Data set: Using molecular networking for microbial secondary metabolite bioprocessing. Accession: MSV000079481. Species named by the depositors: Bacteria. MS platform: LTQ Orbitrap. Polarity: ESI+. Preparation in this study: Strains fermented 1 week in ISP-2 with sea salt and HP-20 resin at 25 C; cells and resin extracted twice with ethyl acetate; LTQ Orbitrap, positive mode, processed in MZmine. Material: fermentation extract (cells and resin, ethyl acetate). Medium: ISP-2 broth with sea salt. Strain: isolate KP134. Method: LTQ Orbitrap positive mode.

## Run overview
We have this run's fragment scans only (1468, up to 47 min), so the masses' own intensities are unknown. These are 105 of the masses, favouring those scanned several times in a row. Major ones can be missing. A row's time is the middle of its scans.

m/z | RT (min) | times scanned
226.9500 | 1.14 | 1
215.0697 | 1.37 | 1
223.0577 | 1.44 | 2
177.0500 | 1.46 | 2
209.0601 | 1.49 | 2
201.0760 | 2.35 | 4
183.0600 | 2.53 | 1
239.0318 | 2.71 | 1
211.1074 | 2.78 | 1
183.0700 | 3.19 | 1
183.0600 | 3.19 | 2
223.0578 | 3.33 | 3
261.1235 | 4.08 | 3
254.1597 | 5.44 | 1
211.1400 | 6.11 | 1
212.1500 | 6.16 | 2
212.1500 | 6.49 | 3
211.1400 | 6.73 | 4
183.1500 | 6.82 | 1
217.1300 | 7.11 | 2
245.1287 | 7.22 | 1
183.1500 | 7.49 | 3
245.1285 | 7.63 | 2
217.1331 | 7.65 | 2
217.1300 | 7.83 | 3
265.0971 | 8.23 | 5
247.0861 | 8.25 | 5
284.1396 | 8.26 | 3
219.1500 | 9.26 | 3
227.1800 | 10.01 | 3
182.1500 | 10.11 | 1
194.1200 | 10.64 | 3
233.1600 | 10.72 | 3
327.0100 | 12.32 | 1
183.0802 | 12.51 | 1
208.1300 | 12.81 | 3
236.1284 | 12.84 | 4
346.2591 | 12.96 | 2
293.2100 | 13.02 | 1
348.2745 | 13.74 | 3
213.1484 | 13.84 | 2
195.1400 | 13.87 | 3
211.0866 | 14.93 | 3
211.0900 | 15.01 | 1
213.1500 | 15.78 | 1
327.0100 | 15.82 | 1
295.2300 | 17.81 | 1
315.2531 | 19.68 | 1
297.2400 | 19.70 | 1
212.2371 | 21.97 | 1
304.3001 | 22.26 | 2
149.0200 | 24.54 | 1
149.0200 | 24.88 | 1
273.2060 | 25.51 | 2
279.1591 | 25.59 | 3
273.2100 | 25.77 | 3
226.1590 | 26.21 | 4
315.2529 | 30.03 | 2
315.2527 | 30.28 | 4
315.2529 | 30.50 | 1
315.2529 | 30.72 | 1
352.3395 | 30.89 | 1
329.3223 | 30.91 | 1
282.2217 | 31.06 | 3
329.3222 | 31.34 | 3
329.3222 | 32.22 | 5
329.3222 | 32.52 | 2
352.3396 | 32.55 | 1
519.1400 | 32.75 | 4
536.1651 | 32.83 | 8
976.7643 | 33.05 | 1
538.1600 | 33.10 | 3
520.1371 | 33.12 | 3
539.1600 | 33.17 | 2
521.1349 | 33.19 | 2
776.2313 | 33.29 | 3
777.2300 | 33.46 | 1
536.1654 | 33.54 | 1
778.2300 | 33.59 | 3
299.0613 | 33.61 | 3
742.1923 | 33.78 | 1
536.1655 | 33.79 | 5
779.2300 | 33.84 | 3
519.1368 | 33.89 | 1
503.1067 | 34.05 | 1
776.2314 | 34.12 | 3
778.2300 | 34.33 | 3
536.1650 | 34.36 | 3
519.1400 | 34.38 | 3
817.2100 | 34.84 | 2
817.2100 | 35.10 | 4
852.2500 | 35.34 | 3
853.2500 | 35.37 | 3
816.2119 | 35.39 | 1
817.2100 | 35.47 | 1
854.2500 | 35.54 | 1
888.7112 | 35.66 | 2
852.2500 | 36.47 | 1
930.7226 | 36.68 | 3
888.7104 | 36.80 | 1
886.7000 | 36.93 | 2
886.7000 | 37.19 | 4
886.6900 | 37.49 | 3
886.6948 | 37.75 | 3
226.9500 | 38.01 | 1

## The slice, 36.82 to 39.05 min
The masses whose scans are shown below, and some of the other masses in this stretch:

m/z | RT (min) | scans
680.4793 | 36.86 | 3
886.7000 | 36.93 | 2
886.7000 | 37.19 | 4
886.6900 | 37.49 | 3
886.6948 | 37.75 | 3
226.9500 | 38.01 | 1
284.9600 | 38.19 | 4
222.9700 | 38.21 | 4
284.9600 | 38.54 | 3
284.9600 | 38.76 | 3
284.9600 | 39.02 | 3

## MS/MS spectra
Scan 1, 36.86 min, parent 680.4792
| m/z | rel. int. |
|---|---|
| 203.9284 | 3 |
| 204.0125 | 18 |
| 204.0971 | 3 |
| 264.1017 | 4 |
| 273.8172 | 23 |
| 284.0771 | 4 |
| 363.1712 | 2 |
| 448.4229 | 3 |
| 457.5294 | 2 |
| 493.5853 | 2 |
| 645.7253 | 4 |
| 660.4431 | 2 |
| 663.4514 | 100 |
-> No confident match or formula.

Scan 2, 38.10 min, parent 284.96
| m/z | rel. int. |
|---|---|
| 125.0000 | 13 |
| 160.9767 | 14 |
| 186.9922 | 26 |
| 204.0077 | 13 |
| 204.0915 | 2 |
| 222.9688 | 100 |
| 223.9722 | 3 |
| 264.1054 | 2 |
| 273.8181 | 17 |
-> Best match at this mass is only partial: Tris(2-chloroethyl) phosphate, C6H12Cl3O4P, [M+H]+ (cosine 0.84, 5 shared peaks).

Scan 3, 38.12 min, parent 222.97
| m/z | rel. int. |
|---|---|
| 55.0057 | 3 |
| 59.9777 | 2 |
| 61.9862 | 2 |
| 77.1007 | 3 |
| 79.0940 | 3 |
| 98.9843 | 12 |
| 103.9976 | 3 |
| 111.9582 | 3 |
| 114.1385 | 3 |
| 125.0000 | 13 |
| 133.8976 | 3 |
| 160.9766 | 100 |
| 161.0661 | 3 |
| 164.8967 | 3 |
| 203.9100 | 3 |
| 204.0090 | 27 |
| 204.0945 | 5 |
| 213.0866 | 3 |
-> Likely calcium adduct ion: CaC8H6NO2Cl+. Confidence 0.63.

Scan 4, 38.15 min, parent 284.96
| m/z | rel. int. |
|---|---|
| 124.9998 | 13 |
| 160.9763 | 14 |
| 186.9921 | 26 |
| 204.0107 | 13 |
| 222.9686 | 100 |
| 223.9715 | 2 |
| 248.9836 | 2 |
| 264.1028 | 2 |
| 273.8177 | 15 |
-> [M+H]+ of Tris(2-chloroethyl) phosphate (C6H12Cl3O4P); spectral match. O=P(OCCCl)(OCCCl)OCCCl.
Fragment ions:
- 248.9836 C6H12Cl2O4P+ loss of HCl

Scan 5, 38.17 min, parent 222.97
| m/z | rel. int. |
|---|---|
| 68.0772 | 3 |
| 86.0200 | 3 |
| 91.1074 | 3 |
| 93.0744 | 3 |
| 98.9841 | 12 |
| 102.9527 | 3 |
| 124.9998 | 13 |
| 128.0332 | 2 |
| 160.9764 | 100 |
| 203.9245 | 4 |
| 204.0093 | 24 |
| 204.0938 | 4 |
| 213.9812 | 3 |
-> Likely calcium adduct ion: CaC8H6NO2Cl+. Confidence 0.63.

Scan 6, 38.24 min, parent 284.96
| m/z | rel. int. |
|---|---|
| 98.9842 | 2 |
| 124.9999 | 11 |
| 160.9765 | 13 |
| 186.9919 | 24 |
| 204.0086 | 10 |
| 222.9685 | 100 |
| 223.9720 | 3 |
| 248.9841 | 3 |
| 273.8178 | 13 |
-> [M+H]+ of Tris(2-chloroethyl) phosphate (C6H12Cl3O4P); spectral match. O=P(OCCCl)(OCCCl)OCCCl Stereochemistry is not determined.
Fragment ions:
- 248.9841 C6H12Cl2O4P+ loss of HCl

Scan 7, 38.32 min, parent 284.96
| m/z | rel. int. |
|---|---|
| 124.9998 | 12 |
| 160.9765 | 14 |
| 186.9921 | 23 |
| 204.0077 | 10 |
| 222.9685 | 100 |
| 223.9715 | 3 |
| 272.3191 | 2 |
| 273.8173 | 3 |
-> Putatively Tris(2-chloroethyl) phosphate (C6H12Cl3O4P, [M+H]+): O=P(OCCCl)(OCCCl)OCCCl

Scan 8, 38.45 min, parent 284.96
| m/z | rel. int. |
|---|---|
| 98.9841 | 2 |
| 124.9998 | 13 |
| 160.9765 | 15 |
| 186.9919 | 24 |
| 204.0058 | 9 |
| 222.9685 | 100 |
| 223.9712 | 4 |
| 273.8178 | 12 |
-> [M+H]+, C6H12Cl3O4P, O=P(OCCCl)(OCCCl)OCCCl, Tris(2-chloroethyl) phosphate [level 2]

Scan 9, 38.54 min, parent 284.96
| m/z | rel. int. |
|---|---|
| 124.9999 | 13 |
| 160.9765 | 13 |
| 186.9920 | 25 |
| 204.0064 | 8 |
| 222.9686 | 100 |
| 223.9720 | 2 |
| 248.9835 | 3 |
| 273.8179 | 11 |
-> Putatively Tris(2-chloroethyl) phosphate (C6H12Cl3O4P, [M+H]+): O=P(OCCCl)(OCCCl)OCCCl.
Fragment ions:
- 248.9835 C6H12Cl2O4P+ loss of HCl

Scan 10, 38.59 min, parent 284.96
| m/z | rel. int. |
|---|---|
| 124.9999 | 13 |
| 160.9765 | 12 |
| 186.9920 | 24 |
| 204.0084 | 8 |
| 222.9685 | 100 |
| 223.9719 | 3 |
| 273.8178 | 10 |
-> Neutral formula C6H12Cl3O4P ([M+H]+); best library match Tris(2-chloroethyl) phosphate, SMILES O=P(OCCCl)(OCCCl)OCCCl.

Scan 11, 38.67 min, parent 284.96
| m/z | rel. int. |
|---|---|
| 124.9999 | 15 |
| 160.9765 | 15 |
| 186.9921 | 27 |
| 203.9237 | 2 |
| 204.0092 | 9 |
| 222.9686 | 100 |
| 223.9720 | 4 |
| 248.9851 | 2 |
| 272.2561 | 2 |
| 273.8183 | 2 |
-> Putatively Tris(2-chloroethyl) phosphate (C6H12Cl3O4P, [M+H]+): O=P(OCCCl)(OCCCl)OCCCl Regioisomers cannot be ruled out by MS2.
Fragment ions:
- 248.9851 C6H12Cl2O4P+ loss of HCl

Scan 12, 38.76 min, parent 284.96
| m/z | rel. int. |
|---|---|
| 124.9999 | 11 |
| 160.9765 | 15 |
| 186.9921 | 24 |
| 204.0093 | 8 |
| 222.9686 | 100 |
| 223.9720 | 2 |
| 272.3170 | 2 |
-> [M+H]+, C6H12Cl3O4P, O=P(OCCCl)(OCCCl)OCCCl, Tris(2-chloroethyl) phosphate [level 2]

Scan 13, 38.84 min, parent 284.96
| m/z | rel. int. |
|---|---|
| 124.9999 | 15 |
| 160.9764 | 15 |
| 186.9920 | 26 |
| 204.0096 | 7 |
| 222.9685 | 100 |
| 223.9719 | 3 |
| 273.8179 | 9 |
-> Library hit: Tris(2-chloroethyl) phosphate; C6H12Cl3O4P; [M+H]+; O=P(OCCCl)(OCCCl)OCCCl. Compound class: Organic acids and derivatives / Organic phosphoric acids and derivatives.

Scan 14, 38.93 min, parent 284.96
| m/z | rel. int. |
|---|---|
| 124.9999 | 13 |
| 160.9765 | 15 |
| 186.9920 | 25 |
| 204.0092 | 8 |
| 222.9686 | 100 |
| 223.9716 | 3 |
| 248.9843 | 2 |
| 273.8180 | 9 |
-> [M+H]+, C6H12Cl3O4P, O=P(OCCCl)(OCCCl)OCCCl, Tris(2-chloroethyl) phosphate [level 2].
Fragment ions:
- 248.9843 C6H12Cl2O4P+ loss of HCl

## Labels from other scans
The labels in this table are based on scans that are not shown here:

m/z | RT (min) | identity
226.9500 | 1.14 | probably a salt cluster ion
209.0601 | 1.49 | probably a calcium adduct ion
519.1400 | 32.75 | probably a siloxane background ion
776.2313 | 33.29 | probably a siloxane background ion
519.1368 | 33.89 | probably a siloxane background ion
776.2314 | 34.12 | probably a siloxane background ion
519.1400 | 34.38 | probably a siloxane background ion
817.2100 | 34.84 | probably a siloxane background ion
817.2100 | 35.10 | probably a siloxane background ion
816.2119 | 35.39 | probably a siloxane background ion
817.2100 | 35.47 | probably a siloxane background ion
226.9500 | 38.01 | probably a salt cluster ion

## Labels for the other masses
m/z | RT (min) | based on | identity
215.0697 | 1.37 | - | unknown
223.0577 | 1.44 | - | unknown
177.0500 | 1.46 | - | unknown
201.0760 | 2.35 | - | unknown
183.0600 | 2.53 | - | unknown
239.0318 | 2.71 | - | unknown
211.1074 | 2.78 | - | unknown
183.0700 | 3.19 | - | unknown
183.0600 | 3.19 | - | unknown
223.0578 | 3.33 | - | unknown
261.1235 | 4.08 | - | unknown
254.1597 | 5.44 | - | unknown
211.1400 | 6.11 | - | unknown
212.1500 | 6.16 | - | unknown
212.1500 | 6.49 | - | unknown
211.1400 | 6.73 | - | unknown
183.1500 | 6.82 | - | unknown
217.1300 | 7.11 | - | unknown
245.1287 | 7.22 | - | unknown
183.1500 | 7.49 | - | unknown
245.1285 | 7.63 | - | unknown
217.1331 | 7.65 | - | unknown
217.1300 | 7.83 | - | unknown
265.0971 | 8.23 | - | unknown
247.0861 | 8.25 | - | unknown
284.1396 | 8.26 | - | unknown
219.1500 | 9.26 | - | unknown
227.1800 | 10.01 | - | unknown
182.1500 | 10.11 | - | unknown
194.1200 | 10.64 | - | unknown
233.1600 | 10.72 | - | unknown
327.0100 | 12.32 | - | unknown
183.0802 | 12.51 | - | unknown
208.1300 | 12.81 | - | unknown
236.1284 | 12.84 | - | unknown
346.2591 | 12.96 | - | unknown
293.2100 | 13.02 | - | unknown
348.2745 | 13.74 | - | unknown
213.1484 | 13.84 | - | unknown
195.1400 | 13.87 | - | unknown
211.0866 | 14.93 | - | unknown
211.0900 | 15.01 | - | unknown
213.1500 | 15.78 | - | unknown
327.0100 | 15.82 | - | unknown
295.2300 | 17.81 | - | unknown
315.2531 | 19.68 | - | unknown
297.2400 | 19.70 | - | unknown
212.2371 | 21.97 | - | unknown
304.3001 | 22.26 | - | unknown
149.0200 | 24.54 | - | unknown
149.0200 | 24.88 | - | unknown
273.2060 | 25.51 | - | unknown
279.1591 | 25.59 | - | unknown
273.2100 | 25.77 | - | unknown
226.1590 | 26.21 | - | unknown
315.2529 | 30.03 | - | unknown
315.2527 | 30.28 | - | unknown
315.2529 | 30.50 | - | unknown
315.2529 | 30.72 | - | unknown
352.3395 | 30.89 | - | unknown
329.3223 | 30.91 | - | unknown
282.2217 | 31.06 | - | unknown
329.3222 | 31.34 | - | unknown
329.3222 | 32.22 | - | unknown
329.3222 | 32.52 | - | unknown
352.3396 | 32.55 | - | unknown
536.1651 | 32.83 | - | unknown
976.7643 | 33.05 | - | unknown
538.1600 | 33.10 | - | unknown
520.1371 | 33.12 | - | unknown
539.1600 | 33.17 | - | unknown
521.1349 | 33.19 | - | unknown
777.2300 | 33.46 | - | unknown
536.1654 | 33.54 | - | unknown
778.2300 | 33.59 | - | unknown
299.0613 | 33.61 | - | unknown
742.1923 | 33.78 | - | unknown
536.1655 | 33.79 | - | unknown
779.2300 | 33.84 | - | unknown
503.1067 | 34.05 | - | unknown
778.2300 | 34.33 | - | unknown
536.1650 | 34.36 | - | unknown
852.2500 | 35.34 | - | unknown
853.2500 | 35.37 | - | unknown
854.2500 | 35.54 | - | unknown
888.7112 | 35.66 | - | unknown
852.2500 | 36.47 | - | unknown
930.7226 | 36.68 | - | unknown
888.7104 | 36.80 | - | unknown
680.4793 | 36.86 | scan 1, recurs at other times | unknown (perhaps background, or a peak's tail)
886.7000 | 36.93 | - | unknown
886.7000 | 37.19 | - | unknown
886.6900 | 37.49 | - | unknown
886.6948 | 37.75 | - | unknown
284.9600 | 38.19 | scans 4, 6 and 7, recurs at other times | putatively Tris(2-chloroethyl) phosphate, C6H12Cl3O4P [M+H]+, usually a lab contaminant (perhaps background, or a peak's tail)
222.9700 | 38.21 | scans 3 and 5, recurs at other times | probably a calcium adduct ion (perhaps background, or a peak's tail)
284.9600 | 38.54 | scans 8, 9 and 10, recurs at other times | putatively Tris(2-chloroethyl) phosphate, C6H12Cl3O4P [M+H]+, usually a lab contaminant (perhaps background, or a peak's tail)
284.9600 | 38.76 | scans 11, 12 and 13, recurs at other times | putatively Tris(2-chloroethyl) phosphate, C6H12Cl3O4P [M+H]+, usually a lab contaminant (perhaps background, or a peak's tail)
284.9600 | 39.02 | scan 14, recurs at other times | putatively Tris(2-chloroethyl) phosphate, C6H12Cl3O4P [M+H]+, usually a lab contaminant (perhaps background, or a peak's tail)